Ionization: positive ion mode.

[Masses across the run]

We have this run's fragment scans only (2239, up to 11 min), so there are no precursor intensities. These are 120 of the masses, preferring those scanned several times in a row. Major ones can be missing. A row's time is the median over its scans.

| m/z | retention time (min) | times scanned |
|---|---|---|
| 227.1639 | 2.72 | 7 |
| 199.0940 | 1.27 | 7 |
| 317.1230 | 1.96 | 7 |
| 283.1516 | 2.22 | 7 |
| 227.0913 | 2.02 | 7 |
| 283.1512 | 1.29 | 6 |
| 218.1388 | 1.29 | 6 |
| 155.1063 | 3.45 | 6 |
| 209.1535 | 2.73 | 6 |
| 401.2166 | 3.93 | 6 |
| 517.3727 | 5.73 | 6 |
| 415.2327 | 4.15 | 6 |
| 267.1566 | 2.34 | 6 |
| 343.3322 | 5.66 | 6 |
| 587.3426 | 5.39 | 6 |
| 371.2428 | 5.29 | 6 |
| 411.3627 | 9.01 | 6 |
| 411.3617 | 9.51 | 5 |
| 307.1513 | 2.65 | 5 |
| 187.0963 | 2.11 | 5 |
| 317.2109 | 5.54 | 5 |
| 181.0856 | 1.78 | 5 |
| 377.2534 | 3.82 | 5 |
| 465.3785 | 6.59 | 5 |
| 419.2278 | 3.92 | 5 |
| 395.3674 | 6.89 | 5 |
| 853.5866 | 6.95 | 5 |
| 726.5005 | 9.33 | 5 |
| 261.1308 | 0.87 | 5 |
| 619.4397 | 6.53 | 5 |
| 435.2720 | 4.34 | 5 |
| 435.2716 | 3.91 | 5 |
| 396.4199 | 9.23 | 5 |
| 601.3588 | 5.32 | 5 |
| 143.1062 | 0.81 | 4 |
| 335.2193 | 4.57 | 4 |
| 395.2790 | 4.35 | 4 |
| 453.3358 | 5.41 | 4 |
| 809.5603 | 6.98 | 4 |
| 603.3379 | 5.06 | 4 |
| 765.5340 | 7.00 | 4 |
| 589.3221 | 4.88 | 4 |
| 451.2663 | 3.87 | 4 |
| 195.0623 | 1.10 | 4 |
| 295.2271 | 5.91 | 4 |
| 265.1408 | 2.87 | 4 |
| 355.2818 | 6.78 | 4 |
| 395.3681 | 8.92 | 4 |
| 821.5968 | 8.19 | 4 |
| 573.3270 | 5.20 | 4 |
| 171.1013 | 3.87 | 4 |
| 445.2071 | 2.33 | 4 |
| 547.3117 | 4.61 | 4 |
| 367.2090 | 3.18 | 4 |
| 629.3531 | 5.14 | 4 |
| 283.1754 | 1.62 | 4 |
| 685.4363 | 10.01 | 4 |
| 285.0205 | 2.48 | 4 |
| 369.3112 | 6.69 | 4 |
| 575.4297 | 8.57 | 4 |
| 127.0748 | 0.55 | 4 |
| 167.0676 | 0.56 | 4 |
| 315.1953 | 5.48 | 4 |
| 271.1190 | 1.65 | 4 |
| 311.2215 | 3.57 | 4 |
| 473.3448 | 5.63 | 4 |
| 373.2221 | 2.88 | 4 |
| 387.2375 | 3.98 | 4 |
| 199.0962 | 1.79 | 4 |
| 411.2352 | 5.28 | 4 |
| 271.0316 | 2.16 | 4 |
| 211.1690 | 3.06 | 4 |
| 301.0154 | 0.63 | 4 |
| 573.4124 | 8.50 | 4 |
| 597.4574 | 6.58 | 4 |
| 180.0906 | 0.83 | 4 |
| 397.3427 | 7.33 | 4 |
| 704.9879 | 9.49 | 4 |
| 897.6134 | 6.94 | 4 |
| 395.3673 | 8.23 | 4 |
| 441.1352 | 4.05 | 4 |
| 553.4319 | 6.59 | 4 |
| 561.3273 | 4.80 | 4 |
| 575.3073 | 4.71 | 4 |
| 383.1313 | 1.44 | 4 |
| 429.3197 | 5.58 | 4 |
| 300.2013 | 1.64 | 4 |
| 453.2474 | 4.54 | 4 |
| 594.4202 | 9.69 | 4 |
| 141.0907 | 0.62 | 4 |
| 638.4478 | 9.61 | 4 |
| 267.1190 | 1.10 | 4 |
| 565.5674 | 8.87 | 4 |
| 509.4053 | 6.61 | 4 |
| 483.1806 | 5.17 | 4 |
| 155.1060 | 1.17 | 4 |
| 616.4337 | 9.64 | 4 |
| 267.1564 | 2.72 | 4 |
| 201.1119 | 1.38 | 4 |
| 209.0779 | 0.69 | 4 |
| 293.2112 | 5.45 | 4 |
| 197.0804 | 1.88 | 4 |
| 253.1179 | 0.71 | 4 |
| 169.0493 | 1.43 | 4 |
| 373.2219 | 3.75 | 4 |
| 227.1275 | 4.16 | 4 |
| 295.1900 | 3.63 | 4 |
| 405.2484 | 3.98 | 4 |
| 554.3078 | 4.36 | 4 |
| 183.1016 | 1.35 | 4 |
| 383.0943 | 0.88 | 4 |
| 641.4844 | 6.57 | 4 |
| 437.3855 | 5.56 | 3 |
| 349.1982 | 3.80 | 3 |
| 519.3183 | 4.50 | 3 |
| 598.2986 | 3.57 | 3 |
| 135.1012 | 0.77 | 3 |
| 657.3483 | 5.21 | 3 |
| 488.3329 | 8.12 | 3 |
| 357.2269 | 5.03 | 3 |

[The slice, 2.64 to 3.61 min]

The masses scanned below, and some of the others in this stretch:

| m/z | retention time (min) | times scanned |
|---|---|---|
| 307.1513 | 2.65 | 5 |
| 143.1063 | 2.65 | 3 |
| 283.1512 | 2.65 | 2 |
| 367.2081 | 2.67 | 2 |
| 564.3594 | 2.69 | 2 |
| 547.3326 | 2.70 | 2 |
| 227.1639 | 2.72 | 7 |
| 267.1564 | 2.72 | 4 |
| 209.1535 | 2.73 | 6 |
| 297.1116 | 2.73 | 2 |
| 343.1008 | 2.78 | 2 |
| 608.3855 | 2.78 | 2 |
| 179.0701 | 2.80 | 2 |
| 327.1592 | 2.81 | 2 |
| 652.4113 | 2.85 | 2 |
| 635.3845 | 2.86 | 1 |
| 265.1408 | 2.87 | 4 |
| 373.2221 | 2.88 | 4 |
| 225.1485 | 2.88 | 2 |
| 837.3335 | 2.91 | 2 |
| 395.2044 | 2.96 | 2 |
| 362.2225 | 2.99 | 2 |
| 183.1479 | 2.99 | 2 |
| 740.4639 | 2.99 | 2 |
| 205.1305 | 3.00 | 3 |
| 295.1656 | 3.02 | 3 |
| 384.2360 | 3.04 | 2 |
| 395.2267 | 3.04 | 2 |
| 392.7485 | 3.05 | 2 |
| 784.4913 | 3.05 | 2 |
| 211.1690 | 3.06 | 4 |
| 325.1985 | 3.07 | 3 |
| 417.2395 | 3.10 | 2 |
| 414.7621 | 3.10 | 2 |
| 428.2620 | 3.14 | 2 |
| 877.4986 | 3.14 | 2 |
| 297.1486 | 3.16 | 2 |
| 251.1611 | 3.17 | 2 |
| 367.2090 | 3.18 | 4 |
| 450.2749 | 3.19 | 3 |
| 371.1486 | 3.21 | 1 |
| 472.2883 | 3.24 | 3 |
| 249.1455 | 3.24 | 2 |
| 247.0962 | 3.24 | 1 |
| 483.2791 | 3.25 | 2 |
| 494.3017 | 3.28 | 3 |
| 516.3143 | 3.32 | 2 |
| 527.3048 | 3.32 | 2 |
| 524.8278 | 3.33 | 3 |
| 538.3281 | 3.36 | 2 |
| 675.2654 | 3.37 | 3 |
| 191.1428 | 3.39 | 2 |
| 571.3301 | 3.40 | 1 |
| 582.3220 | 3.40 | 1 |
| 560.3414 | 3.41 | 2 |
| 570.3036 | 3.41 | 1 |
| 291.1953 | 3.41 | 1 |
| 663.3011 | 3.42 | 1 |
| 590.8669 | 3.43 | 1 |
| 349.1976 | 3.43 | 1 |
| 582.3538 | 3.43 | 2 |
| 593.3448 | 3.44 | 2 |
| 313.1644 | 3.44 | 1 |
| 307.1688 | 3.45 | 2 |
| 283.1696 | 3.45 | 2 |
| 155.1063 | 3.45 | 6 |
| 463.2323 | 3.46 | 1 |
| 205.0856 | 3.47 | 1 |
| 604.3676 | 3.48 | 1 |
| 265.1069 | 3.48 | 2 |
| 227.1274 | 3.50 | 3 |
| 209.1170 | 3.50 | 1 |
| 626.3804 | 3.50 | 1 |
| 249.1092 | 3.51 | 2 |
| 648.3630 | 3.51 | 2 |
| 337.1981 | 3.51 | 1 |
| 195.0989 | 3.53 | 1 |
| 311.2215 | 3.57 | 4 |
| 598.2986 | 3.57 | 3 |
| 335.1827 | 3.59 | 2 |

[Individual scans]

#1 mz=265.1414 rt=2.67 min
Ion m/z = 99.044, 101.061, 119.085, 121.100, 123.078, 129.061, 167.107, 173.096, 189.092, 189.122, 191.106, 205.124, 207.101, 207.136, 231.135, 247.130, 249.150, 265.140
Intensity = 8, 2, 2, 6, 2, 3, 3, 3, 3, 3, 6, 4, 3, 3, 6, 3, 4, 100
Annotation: Ion formula probably C13H22NaO4+. This ion alone may not settle the call.

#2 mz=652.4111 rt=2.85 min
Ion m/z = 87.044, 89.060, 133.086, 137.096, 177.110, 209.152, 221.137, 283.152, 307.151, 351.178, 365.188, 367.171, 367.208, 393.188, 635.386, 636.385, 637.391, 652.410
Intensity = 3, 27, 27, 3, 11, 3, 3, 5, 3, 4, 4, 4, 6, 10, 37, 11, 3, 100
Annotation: Likely HO-PEG14-OH, OCCOCCOCCOCCOCCOCCOCCOCCOCCOCCOCCOCCOCCOCCO (C28H58O15, [M+NH4]+).

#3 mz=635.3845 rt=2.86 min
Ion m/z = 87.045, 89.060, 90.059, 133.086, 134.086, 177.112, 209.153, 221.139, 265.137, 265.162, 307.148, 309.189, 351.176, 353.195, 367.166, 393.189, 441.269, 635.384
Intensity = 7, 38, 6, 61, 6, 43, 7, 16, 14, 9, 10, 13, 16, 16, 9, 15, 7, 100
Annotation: Elutes with scan 2, and the two masses fit one molecule, C28H58O15, as [M+NH4]+ there and [M+H]+ here. Likely HO-PEG14-OH, OCCOCCOCCOCCOCCOCCOCCOCCOCCOCCOCCOCCOCCOCCO (C28H58O15, [M+H]+). This scan alone may not settle the call. Confidence 0.78.
Peak assignments: 635.384 C28H59O15+ (precursor); 441.269 C20H41O10+ from *CCOCCOCCOCCOCCOCCOCCOCCOCCOCCO; 307.148 C24H19+; 209.153 C13H21O2+; 177.112 C8H17O4+ from *CCOCCOCCOCCO; 133.086 C6H13O3+ from *CCOCCOCCO; 89.060 C4H9O2+ from *CCOCCO
Ranked candidates for C28H58O15 [M+H]+: HO-PEG14-OH, OCCOCCOCCOCCOCCOCCOCCOCCOCCOCCOCCOCCOCCOCCO, p=0.78; COC(COCCO)COCC(COCC(COCC(COCC(COCC(COCCO)OC)OC)OC)OC)OC, p=0.04; something else, p=0.18

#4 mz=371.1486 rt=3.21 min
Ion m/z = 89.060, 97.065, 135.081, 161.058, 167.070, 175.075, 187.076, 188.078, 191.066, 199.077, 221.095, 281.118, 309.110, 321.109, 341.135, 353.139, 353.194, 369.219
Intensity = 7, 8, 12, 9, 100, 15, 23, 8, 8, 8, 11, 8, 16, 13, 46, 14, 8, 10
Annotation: Ion formula C21H23O6+; adduct and structure open. Confidence 0.98.
Peak assignments: 221.095 C16H13O+; 175.075 C11H11O2+; 167.070 C9H11O3+; 135.081 C9H11O+; 97.065 C6H9O+

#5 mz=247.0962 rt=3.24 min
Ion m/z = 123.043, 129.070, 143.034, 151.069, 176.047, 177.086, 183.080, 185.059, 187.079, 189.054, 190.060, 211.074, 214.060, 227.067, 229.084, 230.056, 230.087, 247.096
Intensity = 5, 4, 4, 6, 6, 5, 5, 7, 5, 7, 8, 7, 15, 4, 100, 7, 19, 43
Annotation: Ion formula C14H15O4+; adduct and structure open. Confidence 1.00.
Peak assignments: 247.096 C14H15O4+ (precursor); 229.084 C14H13O3+; 211.074 C14H11O2+; 189.054 C11H9O3+; 185.059 C12H9O2+; 183.080 C13H11O+; 143.034 C6H7O4+; 129.070 C10H9+; 123.043 C7H7O2+
Ranked candidates for C14H14O4 [M+H]+: Aegelinol, CC1(C)Oc2cc3oc(=O)ccc3cc2CC1O, p=0.07; Marmesin, CC(C)(O)C1Cc2cc3ccc(=O)oc3cc2O1, p=0.05; something else, p=0.88

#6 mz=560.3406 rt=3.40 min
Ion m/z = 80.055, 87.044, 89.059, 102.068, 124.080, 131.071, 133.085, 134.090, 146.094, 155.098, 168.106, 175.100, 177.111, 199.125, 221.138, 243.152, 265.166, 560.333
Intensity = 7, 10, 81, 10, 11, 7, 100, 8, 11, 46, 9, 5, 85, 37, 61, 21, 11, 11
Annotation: Ion formula probably C28H50NO10+. This scan alone may not settle the call. Confidence 0.79.
Peak assignments: 265.166 C15H23NO3+•; 221.138 C10H21O5+; 177.111 C8H17O4+; 133.085 C6H13O3+; 89.059 C4H9O2+; 87.044 C4H7O2+

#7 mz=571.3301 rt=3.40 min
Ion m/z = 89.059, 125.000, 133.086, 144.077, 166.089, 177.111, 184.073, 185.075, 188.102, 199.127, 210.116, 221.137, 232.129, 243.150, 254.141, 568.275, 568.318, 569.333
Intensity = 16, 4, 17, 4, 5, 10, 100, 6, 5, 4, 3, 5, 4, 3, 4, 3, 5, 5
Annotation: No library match. Formula: undetermined. By mass alone: 133.086 C6H13O3+, 89.059 C4H9O2+.

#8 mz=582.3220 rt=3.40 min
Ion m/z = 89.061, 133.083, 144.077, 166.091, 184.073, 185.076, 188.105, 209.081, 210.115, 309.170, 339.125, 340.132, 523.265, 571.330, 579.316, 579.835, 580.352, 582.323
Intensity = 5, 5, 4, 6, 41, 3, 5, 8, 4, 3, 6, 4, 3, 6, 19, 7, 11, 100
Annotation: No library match. Formula: undetermined. By mass alone: 144.077 C5H10N3O2+.

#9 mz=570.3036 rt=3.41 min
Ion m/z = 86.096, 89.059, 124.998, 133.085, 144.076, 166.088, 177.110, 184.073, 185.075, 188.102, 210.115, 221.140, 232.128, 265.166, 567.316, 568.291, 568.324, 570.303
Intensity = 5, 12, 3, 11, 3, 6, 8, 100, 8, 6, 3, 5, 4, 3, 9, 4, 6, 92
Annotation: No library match. Formula: undetermined. By mass alone: 133.085 C6H13O3+, 89.059 C4H9O2+.

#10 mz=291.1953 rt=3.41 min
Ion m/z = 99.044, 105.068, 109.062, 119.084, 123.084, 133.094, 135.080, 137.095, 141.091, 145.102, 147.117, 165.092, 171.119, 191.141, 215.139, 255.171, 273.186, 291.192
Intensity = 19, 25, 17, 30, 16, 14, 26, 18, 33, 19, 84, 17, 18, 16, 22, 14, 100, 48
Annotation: Ion formula C18H27O3+; adduct and structure open.

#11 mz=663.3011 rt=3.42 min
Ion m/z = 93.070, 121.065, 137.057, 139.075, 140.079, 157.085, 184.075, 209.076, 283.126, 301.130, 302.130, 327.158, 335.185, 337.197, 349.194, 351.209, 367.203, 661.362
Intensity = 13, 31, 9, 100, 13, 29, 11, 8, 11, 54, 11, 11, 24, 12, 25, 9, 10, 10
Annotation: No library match. Formula: undetermined. By mass alone: 157.085 C8H13O3+, 121.065 C8H9O+.

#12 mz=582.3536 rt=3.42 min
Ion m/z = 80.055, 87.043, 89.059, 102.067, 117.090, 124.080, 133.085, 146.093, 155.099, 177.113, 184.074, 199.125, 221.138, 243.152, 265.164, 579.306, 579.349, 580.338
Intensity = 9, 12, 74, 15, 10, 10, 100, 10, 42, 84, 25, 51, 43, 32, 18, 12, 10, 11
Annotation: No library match. Formula: undetermined. By mass alone: 133.085 C6H13O3+, 89.059 C4H9O2+.

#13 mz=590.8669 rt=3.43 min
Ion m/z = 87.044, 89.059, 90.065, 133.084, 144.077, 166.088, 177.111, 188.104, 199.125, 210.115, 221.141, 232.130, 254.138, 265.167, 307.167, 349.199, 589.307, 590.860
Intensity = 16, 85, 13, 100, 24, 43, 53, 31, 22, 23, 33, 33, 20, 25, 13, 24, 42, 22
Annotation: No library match. Formula: undetermined. By mass alone: 89.059 C4H9O2+, 87.044 C4H7O2+.

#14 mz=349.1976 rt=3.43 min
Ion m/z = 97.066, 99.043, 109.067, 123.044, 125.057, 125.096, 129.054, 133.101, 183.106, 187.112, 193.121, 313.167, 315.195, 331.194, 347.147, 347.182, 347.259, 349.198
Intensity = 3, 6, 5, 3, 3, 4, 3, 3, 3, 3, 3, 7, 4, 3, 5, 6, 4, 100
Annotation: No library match. Formula: undetermined. By mass alone: 129.054 C6H9O3+, 125.096 C8H13O+, 123.044 C7H7O2+.

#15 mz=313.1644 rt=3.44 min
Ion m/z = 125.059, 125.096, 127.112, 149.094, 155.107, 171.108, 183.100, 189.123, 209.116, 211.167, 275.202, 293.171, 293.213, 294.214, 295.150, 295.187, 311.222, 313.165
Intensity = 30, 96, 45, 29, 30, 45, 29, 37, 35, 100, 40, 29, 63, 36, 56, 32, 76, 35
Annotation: Ion formula probably C16H25O6+.

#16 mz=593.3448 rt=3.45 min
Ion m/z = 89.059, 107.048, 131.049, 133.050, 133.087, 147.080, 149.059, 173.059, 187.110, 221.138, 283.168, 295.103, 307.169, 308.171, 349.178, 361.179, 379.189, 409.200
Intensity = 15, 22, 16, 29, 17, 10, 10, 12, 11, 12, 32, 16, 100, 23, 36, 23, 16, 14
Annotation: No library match. Formula: undetermined. By mass alone: 133.050 C6H5N4+, 89.059 C4H9O2+.

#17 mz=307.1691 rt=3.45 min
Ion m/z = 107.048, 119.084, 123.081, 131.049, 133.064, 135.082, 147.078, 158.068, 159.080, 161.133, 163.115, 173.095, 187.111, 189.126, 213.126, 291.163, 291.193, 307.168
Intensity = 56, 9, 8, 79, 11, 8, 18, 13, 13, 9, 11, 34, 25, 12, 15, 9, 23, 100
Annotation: Ion formula C21H23O2+; adduct and structure open. Possibly formed in the source. Confidence 0.93.
Peak assignments: 307.168 C21H23O2+ (precursor); 213.126 C15H17O+; 187.111 C13H15O+; 173.095 C12H13O+; 159.080 C11H11O+; 133.064 C9H9O+; 131.049 C9H7O+; 123.081 C8H11O+; 107.048 C7H7O+

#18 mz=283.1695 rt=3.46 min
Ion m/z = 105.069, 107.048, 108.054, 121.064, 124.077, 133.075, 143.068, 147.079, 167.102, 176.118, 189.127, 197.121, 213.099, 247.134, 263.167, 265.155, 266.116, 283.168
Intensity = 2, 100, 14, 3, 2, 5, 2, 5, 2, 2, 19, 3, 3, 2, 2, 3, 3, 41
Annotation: Ion formula C19H23O2+; adduct and structure open. This scan alone may not settle the call. Confidence 0.92.
Peak assignments: 283.168 C19H23O2+ (precursor); 189.127 C13H17O+; 107.048 C7H7O+

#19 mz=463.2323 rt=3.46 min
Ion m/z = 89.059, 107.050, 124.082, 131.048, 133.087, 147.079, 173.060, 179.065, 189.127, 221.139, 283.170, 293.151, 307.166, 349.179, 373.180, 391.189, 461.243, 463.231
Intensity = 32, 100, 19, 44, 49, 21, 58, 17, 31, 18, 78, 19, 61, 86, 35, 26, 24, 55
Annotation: Likely OCC1OC(OC(CCCCc2ccc(O)cc2)CCc2ccc(O)cc2)C(O)C(O)C1O or a close isomer (C25H34O8, [M+H]+). Confidence 0.75.
Peak assignments: 463.231 C25H35O8+ (precursor); 391.189 C25H27O4+; 373.180 C25H25O3+; 349.179 C23H25O3+; 221.139 C10H21O5+; 189.127 C13H17O+; 173.060 C11H9O2+; 147.079 C10H11O+; 133.087 C6H13O3+; 131.048 C9H7O+; 107.050 C7H7O+; 89.059 C4H9O2+
Ranked candidates for C25H34O8 [M+H]+: OCC1OC(OC(CCCCc2ccc(O)cc2)CCc2ccc(O)cc2)C(O)C(O)C1O, p=0.19; something else, p=0.81

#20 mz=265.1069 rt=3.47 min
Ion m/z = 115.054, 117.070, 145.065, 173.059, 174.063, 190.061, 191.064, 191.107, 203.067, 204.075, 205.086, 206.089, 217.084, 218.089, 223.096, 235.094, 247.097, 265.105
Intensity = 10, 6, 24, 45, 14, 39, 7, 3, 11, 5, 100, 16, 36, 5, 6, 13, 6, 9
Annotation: Ion formula C14H17O5+; adduct and structure open. Confidence 1.00.
Peak assignments: 265.105 C14H17O5+ (precursor); 223.096 C12H15O4+; 217.084 C13H13O3+; 205.086 C12H13O3+; 190.061 C11H10O3+•; 173.059 C11H9O2+; 145.065 C10H9O+; 117.070 C9H9+; 115.054 C9H7+

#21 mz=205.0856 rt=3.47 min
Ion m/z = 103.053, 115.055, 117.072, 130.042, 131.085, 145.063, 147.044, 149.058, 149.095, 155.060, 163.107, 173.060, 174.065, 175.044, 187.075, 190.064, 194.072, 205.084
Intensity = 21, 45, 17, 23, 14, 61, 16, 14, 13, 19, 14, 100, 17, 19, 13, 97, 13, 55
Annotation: Ion formula C12H13O3+; adduct and structure open.

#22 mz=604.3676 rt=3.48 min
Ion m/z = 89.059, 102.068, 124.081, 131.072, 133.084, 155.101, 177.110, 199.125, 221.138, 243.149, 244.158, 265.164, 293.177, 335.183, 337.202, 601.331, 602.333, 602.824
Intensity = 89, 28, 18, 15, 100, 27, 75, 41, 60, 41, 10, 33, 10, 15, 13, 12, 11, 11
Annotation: Ion formula C30H54NO11+; adduct and structure open. This scan alone may not settle the call.

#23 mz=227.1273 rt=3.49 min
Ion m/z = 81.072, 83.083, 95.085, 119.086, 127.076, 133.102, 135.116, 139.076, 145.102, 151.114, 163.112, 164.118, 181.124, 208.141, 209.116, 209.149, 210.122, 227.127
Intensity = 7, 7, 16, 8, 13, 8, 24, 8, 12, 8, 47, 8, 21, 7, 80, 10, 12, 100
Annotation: Ion C12H19O4+, likely [M+H]+ of C12H18O4; structure open. This scan alone may not settle the call. Confidence 0.88.
Peak assignments: 227.127 C12H19O4+ (precursor); 209.116 C12H17O3+; 164.118 C11H16O+•; 163.112 C11H15O+; 135.116 C10H15+; 127.076 C7H11O2+; 119.086 C9H11+; 95.085 C7H11+

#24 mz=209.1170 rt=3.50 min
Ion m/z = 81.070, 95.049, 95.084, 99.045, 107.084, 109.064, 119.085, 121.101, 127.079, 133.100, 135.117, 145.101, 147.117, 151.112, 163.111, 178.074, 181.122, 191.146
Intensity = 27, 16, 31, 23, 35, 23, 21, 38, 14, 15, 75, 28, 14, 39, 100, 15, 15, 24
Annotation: Appears at about the same time as scan 23, and together they fit one molecule, C12H18O4, as [M+H]+ there and [M+H-H2O]+ here. That would make the ion C12H17O3+.
Peak assignments: 181.122 C11H17O2+; 163.111 C11H15O+; 151.112 C10H15O+; 147.117 C11H15+; 145.101 C11H13+; 135.117 C10H15+; 133.100 C10H13+; 121.101 C9H13+; 119.085 C9H11+; 109.064 C7H9O+; 107.084 C8H11+; 95.049 C6H7O+; 81.070 C6H9+

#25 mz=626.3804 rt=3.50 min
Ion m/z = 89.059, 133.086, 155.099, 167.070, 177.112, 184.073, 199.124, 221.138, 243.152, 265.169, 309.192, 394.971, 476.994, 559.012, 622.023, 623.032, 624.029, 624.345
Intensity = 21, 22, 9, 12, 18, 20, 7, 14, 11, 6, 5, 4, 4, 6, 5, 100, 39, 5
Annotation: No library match. Formula: undetermined. By mass alone: 167.070 C9H11O3+, 133.086 C6H13O3+, 89.059 C4H9O2+.

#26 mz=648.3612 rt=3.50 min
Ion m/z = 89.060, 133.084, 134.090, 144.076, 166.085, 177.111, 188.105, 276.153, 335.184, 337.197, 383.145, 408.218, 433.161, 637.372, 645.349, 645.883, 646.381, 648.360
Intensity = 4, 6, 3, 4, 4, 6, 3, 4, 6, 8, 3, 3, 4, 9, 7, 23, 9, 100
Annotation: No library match. Formula: undetermined. By mass alone: 144.076 C5H10N3O2+, 89.060 C4H9O2+.

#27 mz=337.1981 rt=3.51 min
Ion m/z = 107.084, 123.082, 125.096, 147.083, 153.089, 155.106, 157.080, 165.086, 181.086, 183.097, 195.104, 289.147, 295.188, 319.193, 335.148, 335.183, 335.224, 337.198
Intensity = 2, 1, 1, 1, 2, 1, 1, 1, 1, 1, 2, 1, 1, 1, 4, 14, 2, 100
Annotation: Ion formula probably C15H25N6O3+. This scan alone may not settle the call.

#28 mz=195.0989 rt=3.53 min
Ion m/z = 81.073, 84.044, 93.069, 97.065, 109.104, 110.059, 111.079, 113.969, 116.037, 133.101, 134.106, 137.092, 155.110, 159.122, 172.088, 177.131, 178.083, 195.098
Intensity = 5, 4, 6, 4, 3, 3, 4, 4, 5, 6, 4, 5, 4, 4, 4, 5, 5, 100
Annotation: Ion formula probably C9H16NaO3+. This scan alone may not settle the call.

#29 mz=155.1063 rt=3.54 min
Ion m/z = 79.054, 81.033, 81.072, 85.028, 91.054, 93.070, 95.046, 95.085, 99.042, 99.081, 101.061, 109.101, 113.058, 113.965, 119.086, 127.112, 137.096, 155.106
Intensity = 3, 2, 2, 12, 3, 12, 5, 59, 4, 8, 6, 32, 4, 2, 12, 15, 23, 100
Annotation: Ion formula C9H15O2+; adduct and structure open. Confidence 1.00.
Peak assignments: 155.106 C9H15O2+ (precursor); 137.096 C9H13O+; 127.112 C8H15O+; 119.086 C9H11+; 109.101 C8H13+; 99.081 C6H11O+; 95.085 C7H11+; 93.070 C7H9+; 91.054 C7H7+; 85.028 C4H5O2+; 79.054 C6H7+

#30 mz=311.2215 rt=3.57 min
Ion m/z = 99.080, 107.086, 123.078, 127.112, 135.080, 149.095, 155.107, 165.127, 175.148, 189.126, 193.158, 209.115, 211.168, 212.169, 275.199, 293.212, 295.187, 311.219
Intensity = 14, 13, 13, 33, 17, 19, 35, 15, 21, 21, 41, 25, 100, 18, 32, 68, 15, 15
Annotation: Ion formula C18H31O4+; adduct and structure open. Confidence 0.99.
Peak assignments: 311.219 C18H31O4+ (precursor); 275.199 C18H27O2+; 211.168 C13H23O2+; 193.158 C13H21O+; 175.148 C13H19+; 165.127 C11H17O+; 155.107 C9H15O2+; 149.095 C10H13O+; 135.080 C9H11O+; 127.112 C8H15O+; 107.086 C8H11+; 99.080 C6H11O+

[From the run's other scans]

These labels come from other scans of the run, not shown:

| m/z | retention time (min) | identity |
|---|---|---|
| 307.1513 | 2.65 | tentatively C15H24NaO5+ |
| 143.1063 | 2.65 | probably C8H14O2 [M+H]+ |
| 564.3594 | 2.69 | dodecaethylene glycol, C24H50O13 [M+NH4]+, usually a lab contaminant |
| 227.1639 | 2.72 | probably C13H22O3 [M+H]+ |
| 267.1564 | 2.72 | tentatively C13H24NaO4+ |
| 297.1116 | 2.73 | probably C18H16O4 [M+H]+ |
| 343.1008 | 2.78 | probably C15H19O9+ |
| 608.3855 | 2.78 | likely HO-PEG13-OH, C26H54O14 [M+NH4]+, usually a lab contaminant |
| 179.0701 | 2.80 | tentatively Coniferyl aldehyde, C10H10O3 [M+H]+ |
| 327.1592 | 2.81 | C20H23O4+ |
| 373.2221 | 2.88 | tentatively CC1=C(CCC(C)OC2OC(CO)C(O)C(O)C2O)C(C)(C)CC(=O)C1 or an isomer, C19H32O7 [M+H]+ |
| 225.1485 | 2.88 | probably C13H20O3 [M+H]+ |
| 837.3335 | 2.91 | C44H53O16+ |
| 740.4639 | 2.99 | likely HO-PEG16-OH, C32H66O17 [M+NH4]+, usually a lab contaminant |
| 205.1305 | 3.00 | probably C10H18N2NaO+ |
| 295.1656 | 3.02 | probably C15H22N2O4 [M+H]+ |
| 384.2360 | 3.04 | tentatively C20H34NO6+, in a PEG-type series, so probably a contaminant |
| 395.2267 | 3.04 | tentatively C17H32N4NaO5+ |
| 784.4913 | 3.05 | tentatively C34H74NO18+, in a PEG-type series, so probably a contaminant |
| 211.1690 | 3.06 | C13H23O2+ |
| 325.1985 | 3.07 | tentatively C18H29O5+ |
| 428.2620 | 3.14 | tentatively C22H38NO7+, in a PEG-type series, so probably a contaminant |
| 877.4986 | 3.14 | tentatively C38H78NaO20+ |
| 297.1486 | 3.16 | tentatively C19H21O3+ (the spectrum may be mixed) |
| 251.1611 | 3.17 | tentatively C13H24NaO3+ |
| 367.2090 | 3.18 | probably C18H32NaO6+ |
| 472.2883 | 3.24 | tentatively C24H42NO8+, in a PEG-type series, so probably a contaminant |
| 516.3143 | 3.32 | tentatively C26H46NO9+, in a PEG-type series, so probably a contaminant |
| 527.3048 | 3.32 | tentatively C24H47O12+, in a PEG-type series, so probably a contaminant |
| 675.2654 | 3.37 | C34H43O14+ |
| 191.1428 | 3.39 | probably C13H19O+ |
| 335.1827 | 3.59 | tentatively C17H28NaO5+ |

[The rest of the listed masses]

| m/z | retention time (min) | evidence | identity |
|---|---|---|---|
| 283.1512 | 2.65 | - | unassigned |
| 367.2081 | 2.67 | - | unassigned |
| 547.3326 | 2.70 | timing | probably [M+H]+ of the molecule that gives 564.3594 (dodecaethylene glycol), usually a lab contaminant |
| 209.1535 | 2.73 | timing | probably [M+H-H2O]+ of the molecule that gives 227.1639 (C13H22O3) |
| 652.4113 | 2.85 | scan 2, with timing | probably [M+NH4]+ of the molecule that gives 635.3845 (likely HO-PEG14-OH), usually a lab contaminant |
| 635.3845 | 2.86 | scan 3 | likely HO-PEG14-OH, C28H58O15 [M+H]+, usually a lab contaminant |
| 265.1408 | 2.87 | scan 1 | tentatively C13H22NaO4+ |
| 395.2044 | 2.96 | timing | probably [M+Na]+ of the molecule that gives 373.2221 (C19H32O7) |
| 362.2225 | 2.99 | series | probably a PEG-type polymer or detergent, in a series with steps of C2H4O |
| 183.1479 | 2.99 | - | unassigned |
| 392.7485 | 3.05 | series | probably a PEG-type polymer or detergent, in a series with steps of C2H4O |
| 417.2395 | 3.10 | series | probably a PEG-type polymer or detergent, in a series with steps of C2H4O |
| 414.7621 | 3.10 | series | probably a PEG-type polymer or detergent, in a series with steps of C2H4O |
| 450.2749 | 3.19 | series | probably a PEG-type polymer or detergent, in a series with steps of C2H4O |
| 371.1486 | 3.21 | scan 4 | C21H23O6+ |
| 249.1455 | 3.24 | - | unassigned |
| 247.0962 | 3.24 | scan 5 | C14H15O4+ |
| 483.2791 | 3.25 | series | probably a PEG-type polymer or detergent, in a series with steps of C2H4O |
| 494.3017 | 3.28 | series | probably a PEG-type polymer or detergent, in a series with steps of C2H4O |
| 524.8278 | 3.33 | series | probably a PEG-type polymer or detergent, in a series with steps of C2H4O |
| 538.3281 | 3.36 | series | probably a PEG-type polymer or detergent, in a series with steps of C2H4O |
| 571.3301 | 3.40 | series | probably a PEG-type polymer or detergent, in a series with steps of C2H4O |
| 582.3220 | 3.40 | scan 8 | unassigned |
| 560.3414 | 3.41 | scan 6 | tentatively C28H50NO10+, in a PEG-type series, so probably a contaminant |
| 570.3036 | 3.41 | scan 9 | unassigned |
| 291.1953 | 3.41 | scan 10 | probably C18H27O3+ |
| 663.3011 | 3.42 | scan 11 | unassigned |
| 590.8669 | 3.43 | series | probably a PEG-type polymer or detergent, in a series with steps of C2H4O |
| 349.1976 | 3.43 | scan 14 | unassigned |
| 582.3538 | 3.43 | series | probably a PEG-type polymer or detergent, in a series with steps of C2H4O |
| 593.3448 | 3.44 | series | probably a PEG-type polymer or detergent, in a series with steps of C2H4O |
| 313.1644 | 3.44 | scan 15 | tentatively C16H25O6+ |
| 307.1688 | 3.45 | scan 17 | probably C21H23O2+ |
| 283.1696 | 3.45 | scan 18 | probably C19H23O2+ |
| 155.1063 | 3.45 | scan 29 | C9H15O2+ |
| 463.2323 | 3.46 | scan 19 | likely OCC1OC(OC(CCCCc2ccc(O)cc2)CCc2ccc(O)cc2)C(O)C(O)C1O or an isomer, C25H34O8 [M+H]+ |
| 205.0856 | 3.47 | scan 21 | probably C12H13O3+ |
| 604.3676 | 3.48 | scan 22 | probably C30H54NO11+, in a PEG-type series, so probably a contaminant |
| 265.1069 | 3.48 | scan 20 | C14H17O5+ |
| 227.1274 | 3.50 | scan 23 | probably C12H18O4 [M+H]+ |
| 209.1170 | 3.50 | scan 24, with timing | probably [M+H-H2O]+ of the molecule that gives 227.1274 (C12H18O4) |
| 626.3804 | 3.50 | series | probably a PEG-type polymer or detergent, in a series with steps of C2H4O |
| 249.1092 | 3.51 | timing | probably [M+Na]+ of the molecule that gives 227.1274 (C12H18O4) |
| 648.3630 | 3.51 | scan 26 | unassigned |
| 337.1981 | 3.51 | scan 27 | tentatively C15H25N6O3+ |
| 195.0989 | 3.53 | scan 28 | tentatively C9H16NaO3+ |
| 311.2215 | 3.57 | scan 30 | C18H31O4+ |
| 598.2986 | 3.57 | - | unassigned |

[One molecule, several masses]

- At 2.69 min, 2 masses probably come from one molecule, dodecaethylene glycol (C24H50O13), usually a lab contaminant: 564.3594 [M+NH4]+ and 547.3326 [M+H]+.
- At 2.72 min, 2 masses probably come from one molecule, C13H22O3: 227.1639 [M+H]+ and 209.1535 [M+H-H2O]+.
- At 2.86 min, 2 masses probably come from one molecule, likely HO-PEG14-OH (C28H58O15), usually a lab contaminant: 635.3845 [M+H]+ and 652.4113 [M+NH4]+.
- At 2.88 min, 2 masses probably come from one molecule, tentatively CC1=C(CCC(C)OC2OC(CO)C(O)C(O)C2O)C(C)(C)CC(=O)C1 or an isomer (C19H32O7): 373.2221 [M+H]+ and 395.2044 [M+Na]+.
- At 3.50 min, 3 masses probably come from one molecule, C12H18O4: 227.1274 [M+H]+, 249.1092 [M+Na]+ and 209.1170 [M+H-H2O]+.